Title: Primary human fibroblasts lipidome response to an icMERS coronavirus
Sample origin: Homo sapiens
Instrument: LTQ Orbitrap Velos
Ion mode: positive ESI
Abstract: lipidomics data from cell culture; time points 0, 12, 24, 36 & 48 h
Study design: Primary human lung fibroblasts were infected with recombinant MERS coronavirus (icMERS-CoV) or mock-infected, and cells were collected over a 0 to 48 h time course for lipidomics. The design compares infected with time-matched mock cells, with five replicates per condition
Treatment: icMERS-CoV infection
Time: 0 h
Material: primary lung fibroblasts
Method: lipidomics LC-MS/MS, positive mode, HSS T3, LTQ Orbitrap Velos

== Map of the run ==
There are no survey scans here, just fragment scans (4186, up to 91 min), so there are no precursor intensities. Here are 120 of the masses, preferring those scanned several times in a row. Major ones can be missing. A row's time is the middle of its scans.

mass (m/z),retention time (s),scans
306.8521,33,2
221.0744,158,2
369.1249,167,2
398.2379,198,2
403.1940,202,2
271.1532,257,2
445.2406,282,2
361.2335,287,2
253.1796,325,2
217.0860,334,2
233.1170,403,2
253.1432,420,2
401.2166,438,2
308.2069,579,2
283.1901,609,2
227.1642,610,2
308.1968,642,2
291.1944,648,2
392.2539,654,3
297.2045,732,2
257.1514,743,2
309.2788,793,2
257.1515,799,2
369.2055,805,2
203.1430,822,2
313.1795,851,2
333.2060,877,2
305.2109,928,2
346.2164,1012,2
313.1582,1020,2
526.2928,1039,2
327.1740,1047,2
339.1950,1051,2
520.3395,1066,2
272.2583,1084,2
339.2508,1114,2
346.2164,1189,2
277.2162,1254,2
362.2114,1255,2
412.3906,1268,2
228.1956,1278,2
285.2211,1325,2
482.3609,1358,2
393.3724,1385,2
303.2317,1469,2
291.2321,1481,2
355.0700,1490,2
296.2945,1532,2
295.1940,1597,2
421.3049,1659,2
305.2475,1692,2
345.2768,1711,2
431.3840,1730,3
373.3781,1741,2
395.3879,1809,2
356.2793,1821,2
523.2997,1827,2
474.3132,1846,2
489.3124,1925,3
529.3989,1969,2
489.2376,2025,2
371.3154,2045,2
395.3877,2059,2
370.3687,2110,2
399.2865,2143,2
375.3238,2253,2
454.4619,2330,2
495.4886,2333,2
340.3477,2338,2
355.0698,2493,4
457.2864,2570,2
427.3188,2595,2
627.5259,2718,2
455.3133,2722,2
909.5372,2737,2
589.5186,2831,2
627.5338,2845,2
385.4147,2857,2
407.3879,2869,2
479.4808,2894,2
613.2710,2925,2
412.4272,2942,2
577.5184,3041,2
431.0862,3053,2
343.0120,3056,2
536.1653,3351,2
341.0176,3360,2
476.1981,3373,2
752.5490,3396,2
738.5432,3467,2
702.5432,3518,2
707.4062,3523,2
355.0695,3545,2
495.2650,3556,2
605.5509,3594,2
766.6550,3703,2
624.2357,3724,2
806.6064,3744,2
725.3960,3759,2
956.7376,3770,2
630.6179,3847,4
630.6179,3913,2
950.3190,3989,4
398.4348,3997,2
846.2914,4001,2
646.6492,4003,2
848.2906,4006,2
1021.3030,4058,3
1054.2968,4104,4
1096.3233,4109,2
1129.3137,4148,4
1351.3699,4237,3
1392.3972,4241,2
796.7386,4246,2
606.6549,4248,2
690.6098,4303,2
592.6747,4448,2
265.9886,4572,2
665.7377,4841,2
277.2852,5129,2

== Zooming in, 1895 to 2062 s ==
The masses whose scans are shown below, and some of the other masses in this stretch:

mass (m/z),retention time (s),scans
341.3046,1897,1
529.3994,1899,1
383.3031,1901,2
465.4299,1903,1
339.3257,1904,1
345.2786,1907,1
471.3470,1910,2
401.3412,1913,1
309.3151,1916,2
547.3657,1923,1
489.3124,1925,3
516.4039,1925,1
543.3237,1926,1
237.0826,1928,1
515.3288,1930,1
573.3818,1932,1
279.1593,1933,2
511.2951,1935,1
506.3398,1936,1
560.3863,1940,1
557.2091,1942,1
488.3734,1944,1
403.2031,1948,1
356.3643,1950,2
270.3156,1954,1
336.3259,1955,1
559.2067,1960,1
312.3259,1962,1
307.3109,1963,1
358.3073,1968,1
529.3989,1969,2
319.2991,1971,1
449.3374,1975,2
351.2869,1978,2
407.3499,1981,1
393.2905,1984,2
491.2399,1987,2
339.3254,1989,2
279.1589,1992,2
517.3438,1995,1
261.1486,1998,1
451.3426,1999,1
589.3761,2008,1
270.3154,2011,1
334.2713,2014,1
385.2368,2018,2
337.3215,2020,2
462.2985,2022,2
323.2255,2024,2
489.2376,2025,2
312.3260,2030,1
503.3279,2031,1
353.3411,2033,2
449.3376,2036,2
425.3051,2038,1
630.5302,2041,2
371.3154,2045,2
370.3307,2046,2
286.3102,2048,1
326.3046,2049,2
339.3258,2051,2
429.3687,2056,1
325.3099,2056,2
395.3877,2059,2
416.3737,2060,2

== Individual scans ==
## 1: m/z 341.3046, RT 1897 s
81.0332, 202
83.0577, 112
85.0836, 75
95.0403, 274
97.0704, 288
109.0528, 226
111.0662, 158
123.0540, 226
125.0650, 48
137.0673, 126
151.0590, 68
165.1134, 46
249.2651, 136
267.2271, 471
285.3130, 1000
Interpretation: Best ion formula, uncertain: C21H41O3+. A better scan would help confirm this.

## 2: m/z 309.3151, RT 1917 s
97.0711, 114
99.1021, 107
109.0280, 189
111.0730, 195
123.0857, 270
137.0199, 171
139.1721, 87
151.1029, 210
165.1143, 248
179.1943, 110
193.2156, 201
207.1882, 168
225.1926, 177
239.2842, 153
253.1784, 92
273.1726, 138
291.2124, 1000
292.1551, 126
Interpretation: Ion formula C21H41O+; adduct and structure open. A better scan would help confirm this. Some main peaks are unassigned, so the spectrum may be mixed.

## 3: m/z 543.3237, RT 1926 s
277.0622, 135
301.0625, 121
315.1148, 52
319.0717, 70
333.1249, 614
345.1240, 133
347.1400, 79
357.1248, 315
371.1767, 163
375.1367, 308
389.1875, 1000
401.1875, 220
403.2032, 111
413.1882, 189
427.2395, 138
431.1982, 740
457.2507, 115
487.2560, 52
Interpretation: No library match. Candidate ion formulas, none certain: C32H48O5P+, score 0.65. Top candidate: [M+H]+ of C32H47O5P. If C32H48O5P+: fragment formulas: 457.2507 C27H38O4P+, 431.1982 C24H32O5P+, 427.2395 C26H36O3P+, 413.1882 C24H30O4P+, 403.2032 C23H32O4P+, 401.1875 C23H30O4P+, 389.1875 C22H30O4P+, 375.1367 C20H24O5P+, 371.1767 C22H28O3P+, 357.1248 C20H22O4P+, 347.1400 C19H24O4P+, 345.1240 C19H22O4P+, 333.1249 C18H22O4P+, 319.0717 C16H16O5P+, 315.1148 C18H20O3P+, 301.0625 C16H14O4P+, 277.0622 C14H14O4P+.

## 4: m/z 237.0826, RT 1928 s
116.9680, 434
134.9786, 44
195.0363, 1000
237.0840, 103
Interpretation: Likely inorganic or metal-containing ion. Confidence 0.93.

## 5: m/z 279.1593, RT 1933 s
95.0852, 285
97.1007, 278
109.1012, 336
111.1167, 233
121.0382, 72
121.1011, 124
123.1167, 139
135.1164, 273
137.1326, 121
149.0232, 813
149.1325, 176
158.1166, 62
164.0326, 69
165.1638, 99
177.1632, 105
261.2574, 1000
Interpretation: C16H23O4+; most likely C16H22O4 as [M+H]+. No structure assigned. Confidence 0.94. Class: Benzene and substituted derivatives.
Ranked candidates for C16H22O4 [M+H]+:
- Dibutyl phthalate, CCCCOC(=O)c1ccccc1C(=O)OCCCC, p=0.15
- Diisobutyl phthalate, CC(C)COC(=O)c1ccccc1C(=O)OCC(C)C, p=0.09
- MEHP, CCCCC(CC)COC(=O)c1ccccc1C(=O)O, p=0.05
- other, p=0.71
Peak formulas, by exact mass:
- 95.0852 C7H11+
- 97.1007 C7H13+
- 109.1012 C8H13+
- 111.1167 C8H15+
- 121.1011 C9H13+
- 123.1167 C9H15+
- 135.1164 C10H15+
- 137.1326 C10H17+
- 149.0232 C8H5O3+
- 149.1325 C11H17+
- 165.1638 C12H21+
- 177.1632 C13H21+

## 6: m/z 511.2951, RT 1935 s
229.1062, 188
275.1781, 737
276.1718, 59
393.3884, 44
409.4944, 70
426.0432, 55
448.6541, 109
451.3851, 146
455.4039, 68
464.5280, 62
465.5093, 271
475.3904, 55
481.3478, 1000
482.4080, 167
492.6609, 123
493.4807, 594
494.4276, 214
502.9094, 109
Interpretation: Ion formula C29H45NaO4P+; adduct and structure open. Another ion of the same compound would help confirm this.

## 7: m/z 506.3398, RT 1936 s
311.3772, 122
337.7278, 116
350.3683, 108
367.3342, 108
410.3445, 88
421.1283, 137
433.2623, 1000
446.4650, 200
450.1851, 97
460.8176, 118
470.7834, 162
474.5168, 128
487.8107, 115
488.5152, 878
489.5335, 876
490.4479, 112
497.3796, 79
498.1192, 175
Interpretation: Best ion formula, uncertain: C29H49NO4P+. Another ion of the same compound would help confirm this. Some main peaks are unassigned, so the spectrum may be mixed.

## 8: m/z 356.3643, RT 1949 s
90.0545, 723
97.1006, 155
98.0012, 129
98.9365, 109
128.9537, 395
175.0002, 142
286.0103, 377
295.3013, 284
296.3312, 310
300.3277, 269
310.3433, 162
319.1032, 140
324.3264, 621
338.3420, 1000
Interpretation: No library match. No formula scored well. By mass alone: 97.1006 C7H13+, 90.0545 C3H8NO2+.

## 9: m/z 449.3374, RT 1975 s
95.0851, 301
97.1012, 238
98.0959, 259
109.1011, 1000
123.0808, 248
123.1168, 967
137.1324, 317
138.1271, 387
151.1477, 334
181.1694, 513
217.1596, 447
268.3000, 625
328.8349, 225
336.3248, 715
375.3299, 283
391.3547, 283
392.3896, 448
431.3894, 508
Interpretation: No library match. Candidate ion formulas, none certain: C26H45N2O4+, score 0.57. Top candidate: [M+H]+ of C26H44N2O4. If C26H45N2O4+: assigned product ions: 336.3248 C22H42NO+, 268.3000 C18H38N+, 181.1694 C11H21N2+, 151.1477 C11H19+, 138.1271 C9H16N+, 137.1324 C10H17+, 123.1168 C9H15+, 123.0808 C8H11O+, 109.1011 C8H13+, 98.0959 C6H12N+, 97.1012 C7H13+, 95.0851 C7H11+.

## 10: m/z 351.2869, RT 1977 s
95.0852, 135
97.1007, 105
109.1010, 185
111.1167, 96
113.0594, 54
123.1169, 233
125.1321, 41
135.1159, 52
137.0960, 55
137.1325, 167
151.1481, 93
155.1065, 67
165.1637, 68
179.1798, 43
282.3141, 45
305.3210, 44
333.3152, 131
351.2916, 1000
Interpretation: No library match. Candidate ion formulas, none certain: C20H40NaO3+, score 0.11. By mass alone: 151.1481 C11H19+, 137.1325 C10H17+, 137.0960 C9H13O+, 125.1321 C9H17+, 123.1169 C9H15+, 113.0594 C6H9O2+, 111.1167 C8H15+, 109.1010 C8H13+, 97.1007 C7H13+, 95.0852 C7H11+.

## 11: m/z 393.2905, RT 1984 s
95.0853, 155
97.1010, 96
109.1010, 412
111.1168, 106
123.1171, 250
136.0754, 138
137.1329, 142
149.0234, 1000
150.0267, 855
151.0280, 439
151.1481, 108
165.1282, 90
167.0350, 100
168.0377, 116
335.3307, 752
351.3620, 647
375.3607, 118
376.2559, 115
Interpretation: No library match. No formula scored well. By mass alone: 151.1481 C11H19+, 137.1329 C10H17+, 136.0754 C8H10NO+, 123.1171 C9H15+, 111.1168 C8H15+, 109.1010 C8H13+, 97.1010 C7H13+, 95.0853 C7H11+.

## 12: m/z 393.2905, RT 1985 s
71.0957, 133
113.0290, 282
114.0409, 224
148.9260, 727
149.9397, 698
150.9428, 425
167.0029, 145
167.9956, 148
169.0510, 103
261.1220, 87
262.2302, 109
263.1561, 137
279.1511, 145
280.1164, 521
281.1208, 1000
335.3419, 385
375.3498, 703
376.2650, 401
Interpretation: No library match. No formula scored well. Mass differences fit NH3 to 376.2650. By mass alone: 169.0510 C9H5N4+.

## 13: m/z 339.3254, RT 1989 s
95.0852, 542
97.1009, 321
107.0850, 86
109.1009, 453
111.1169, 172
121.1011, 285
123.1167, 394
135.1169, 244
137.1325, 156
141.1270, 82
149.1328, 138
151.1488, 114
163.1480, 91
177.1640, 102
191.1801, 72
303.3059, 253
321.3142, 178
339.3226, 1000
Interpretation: C22H42O2, [M+H]+: FA 22:1 or an isomer (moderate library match). Belongs to fatty acid.
Peak formulas, by exact mass:
- 95.0852 C7H11+
- 97.1009 C7H13+
- 107.0850 C8H11+
- 109.1009 C8H13+
- 111.1169 C8H15+
- 121.1011 C9H13+
- 123.1167 C9H15+
- 135.1169 C10H15+
- 137.1325 C10H17+
- 141.1270 C9H17O+
- 149.1328 C11H17+
- 151.1488 C11H19+
- 163.1480 C12H19+
- 177.1640 C13H21+
- 321.3142 C22H41O+ loss of H2O
- 339.3226 precursor

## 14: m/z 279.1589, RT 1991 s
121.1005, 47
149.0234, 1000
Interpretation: C16H23O4+; most likely C16H22O4 as [M+H]+. No structure assigned. Confidence 0.90. Class: Benzene and substituted derivatives. A better scan would help confirm this.
Peak formulas, by exact mass:
- 121.1005 C9H13+
- 149.0234 C8H5O3+

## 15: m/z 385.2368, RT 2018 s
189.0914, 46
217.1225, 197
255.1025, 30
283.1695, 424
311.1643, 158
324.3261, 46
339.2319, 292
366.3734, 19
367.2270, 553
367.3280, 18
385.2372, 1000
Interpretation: Ion formula C24H33O4+; adduct and structure open. Confidence 1.00.
Peak formulas, by exact mass:
- 189.0914 C12H13O2+
- 217.1225 C14H17O2+
- 255.1025 C16H15O3+
- 283.1695 C19H23O2+
- 311.1643 C20H23O3+ loss of C4H10O
- 339.2319 C23H31O2+ loss of CH2O2
- 367.2270 C24H31O3+ loss of H2O
- 385.2372 precursor

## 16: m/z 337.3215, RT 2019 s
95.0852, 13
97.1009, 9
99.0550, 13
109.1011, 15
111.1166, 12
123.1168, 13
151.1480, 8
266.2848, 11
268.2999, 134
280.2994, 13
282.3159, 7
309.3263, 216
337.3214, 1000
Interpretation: C21H41N2O+; most likely C21H40N2O as [M+H]+. No structure assigned. Confidence 0.79.
Ranked candidates for C21H40N2O [M+H]+:
- CCCCCCCCC=CCCCCCCCCNC(=O)C1CN1 (in silico), p=0.11
- other, p=0.89
Peak formulas, by exact mass:
- 95.0852 C7H11+
- 97.1009 C7H13+
- 99.0550 C4H7N2O+
- 109.1011 C8H13+
- 111.1166 C8H15+
- 123.1168 C9H15+
- 266.2848 C18H36N+ loss of C3H5NO
- 268.2999 C18H38N+ loss of C3H3NO
- 280.2994 C19H38N+ loss of C2H3NO
- 309.3263 C20H41N2+ loss of CO
- 337.3214 precursor

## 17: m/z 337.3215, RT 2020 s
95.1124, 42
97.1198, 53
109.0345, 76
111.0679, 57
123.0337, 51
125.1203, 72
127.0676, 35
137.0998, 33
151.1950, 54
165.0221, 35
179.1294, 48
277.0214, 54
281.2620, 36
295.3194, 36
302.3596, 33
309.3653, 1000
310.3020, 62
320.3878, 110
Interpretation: Ion formula C21H41N2O+; adduct and structure open. A better scan would help confirm this.

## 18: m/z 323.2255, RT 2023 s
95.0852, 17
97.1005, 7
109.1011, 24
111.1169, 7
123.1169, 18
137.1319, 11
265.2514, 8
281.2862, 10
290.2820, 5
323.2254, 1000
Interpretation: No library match. Candidate ion formulas, none certain: C17H31N4S+, score 0.14. By mass alone: 137.1319 C10H17+, 123.1169 C9H15+, 111.1169 C8H15+, 109.1011 C8H13+, 97.1005 C7H13+, 95.0852 C7H11+.

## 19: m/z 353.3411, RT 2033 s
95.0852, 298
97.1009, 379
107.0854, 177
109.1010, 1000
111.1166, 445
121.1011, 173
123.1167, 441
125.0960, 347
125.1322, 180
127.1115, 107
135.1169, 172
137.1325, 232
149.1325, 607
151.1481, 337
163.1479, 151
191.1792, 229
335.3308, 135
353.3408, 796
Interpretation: C23H45O2+; most likely C23H44O2 as [M+H]+. No structure assigned. Confidence 0.91.
Peak formulas, by exact mass:
- 95.0852 C7H11+
- 97.1009 C7H13+
- 107.0854 C8H11+
- 109.1010 C8H13+
- 111.1166 C8H15+
- 121.1011 C9H13+
- 123.1167 C9H15+
- 125.0960 C8H13O+
- 125.1322 C9H17+
- 127.1115 C8H15O+
- 135.1169 C10H15+
- 137.1325 C10H17+
- 149.1325 C11H17+
- 151.1481 C11H19+
- 163.1479 C12H19+
- 191.1792 C14H23+
- 335.3308 C23H43O+ loss of H2O
- 353.3408 precursor

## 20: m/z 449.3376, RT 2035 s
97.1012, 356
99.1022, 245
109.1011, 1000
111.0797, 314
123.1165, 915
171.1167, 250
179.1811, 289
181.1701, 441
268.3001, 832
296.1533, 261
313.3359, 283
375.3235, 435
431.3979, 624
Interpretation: Best ion formula, uncertain: C26H45N2O4+. A better scan would help confirm this. Confidence 0.77.
Peak formulas, by exact mass:
- 97.1012 C7H13+
- 109.1011 C8H13+
- 111.0797 C7H11O+
- 123.1165 C9H15+
- 171.1167 C13H15+
- 181.1701 C11H21N2+
- 268.3001 C18H38N+

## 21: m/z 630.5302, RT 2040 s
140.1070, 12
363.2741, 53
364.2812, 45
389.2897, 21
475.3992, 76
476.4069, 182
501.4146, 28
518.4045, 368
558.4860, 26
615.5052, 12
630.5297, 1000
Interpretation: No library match. Candidate ion formulas, none certain: C36H72NO7+, score 0.87. If C36H72NO7+: assigned ions: 558.4860 C36H64NO3+, 518.4045 C28H56NO7+, 501.4146 C29H57O6+, 475.3992 C27H55O6+, 389.2897 C21H41O6+, 363.2741 C19H39O6+.

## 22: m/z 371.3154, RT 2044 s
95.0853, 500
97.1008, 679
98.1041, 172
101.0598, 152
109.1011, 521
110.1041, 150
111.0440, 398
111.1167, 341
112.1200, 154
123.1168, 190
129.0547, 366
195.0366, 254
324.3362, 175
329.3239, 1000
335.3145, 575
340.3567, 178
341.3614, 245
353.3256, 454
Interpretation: C22H43O4+; most likely C22H42O4 as [M+H]+. No structure assigned.

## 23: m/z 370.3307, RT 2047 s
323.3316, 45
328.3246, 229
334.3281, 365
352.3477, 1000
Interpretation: Ion formula C22H44NO3+; adduct and structure open. A better scan would help confirm this. Some main peaks are unassigned, so the spectrum may be mixed.

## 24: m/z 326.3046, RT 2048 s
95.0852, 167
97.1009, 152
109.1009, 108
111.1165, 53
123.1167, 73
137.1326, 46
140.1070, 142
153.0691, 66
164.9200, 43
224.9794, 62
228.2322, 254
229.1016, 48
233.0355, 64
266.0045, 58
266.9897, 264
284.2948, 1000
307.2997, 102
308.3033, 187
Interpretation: C20H40NO2+; most likely C20H39NO2 as [M+H]+. No structure assigned. Confidence 0.75.
Peak formulas, by exact mass:
- 95.0852 C7H11+
- 97.1009 C7H13+
- 109.1009 C8H13+
- 111.1165 C8H15+
- 123.1167 C9H15+
- 137.1326 C10H17+
- 140.1070 C8H14NO+
- 228.2322 C14H30NO+ loss of C6H10O
- 284.2948 C18H38NO+ loss of C2H2O

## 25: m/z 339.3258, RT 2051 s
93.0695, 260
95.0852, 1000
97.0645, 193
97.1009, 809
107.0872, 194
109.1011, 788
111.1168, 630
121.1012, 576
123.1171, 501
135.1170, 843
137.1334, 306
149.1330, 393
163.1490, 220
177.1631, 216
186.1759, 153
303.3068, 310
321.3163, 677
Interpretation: Ion formula C22H43O2+; adduct and structure open. Confidence 0.98.
Peak formulas, by exact mass:
- 93.0695 C7H9+
- 95.0852 C7H11+
- 97.0645 C6H9O+
- 97.1009 C7H13+
- 109.1011 C8H13+
- 111.1168 C8H15+
- 121.1012 C9H13+
- 123.1171 C9H15+
- 135.1170 C10H15+
- 137.1334 C10H17+
- 149.1330 C11H17+
- 163.1490 C12H19+
- 177.1631 C13H21+
- 321.3163 C22H41O+ loss of H2O

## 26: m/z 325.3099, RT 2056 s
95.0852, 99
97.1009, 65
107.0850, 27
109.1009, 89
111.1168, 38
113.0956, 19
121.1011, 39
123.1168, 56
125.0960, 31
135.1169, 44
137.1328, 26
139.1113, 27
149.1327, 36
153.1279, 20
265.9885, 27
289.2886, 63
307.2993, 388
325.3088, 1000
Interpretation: C21H41O2+; most likely C21H40O2 as [M+H]+. No structure assigned. Confidence 0.94.
Peak formulas, by exact mass:
- 95.0852 C7H11+
- 97.1009 C7H13+
- 107.0850 C8H11+
- 109.1009 C8H13+
- 111.1168 C8H15+
- 113.0956 C7H13O+
- 121.1011 C9H13+
- 123.1168 C9H15+
- 125.0960 C8H13O+
- 135.1169 C10H15+
- 137.1328 C10H17+
- 139.1113 C9H15O+
- 149.1327 C11H17+
- 153.1279 C10H17O+
- 289.2886 C21H37+ loss of 2 H2O
- 307.2993 C21H39O+ loss of H2O
- 325.3088 precursor

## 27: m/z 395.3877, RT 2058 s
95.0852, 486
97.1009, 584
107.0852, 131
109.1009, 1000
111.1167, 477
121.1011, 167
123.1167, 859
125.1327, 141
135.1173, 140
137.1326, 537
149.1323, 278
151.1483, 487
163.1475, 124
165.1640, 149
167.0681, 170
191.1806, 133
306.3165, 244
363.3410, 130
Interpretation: C26H51O2+; most likely C26H50O2 as [M+H]+. No structure assigned. Confidence 0.79.
Peak formulas, by exact mass:
- 95.0852 C7H11+
- 97.1009 C7H13+
- 107.0852 C8H11+
- 109.1009 C8H13+
- 111.1167 C8H15+
- 121.1011 C9H13+
- 123.1167 C9H15+
- 125.1327 C9H17+
- 135.1173 C10H15+
- 137.1326 C10H17+
- 149.1323 C11H17+
- 151.1483 C11H19+
- 163.1475 C12H19+
- 165.1640 C12H21+

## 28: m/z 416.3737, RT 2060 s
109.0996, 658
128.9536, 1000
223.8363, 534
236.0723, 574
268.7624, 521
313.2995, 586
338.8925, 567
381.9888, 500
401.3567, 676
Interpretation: Best ion formula, uncertain: C24H50NO4+. A better scan would help confirm this.

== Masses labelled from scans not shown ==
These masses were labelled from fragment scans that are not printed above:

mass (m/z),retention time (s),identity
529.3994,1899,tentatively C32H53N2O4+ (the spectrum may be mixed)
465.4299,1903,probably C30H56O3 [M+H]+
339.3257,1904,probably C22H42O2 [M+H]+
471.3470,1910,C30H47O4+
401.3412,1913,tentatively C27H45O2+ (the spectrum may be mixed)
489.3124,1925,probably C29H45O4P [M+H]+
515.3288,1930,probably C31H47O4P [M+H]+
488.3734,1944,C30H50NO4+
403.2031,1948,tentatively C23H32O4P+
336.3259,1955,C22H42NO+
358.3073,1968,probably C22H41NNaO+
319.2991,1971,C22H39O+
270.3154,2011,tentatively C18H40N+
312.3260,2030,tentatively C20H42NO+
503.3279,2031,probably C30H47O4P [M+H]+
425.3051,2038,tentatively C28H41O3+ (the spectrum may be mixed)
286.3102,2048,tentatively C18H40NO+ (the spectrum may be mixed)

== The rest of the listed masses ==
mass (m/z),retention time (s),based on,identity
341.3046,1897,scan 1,tentatively C21H41O3+
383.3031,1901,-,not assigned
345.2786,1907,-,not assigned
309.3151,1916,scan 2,probably C21H41O+ (the spectrum may be mixed)
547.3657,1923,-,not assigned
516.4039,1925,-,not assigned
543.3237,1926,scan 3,not assigned
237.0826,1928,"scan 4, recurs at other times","probably an inorganic or metal-containing ion (perhaps background, or a peak's tail)"
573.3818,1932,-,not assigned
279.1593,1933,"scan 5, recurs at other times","probably C16H22O4 [M+H]+ (perhaps background, or a peak's tail)"
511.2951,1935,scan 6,probably C29H45NaO4P+
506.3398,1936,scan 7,tentatively C29H49NO4P+ (the spectrum may be mixed)
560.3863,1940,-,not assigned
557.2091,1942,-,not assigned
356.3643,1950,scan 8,not assigned
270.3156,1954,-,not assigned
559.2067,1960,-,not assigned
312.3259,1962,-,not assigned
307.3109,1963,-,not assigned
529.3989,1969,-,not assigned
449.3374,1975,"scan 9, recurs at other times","not assigned (perhaps background, or a peak's tail)"
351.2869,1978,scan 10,not assigned
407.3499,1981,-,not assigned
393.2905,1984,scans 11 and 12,not assigned
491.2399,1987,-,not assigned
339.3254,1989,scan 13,"tentatively FA 22:1 or an isomer, C22H42O2 [M+H]+"
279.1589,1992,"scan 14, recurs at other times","probably C16H22O4 [M+H]+ (perhaps background, or a peak's tail)"
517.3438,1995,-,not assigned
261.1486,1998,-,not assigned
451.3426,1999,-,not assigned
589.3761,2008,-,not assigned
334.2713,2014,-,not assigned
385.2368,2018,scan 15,C24H33O4+
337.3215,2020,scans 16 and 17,probably C21H40N2O [M+H]+
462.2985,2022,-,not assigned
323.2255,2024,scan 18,not assigned
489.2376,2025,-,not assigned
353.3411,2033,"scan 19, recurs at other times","probably C23H44O2 [M+H]+ (perhaps background, or a peak's tail)"
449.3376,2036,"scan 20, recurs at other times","tentatively C26H45N2O4+ (perhaps background, or a peak's tail)"
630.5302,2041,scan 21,not assigned
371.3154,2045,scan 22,probably C22H42O4 [M+H]+
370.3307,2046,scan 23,probably C22H44NO3+ (the spectrum may be mixed)
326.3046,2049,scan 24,probably C20H39NO2 [M+H]+
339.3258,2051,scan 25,C22H43O2+
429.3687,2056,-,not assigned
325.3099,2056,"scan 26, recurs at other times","probably C21H40O2 [M+H]+ (perhaps background, or a peak's tail)"
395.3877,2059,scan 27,probably C26H50O2 [M+H]+
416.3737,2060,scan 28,tentatively C24H50NO4+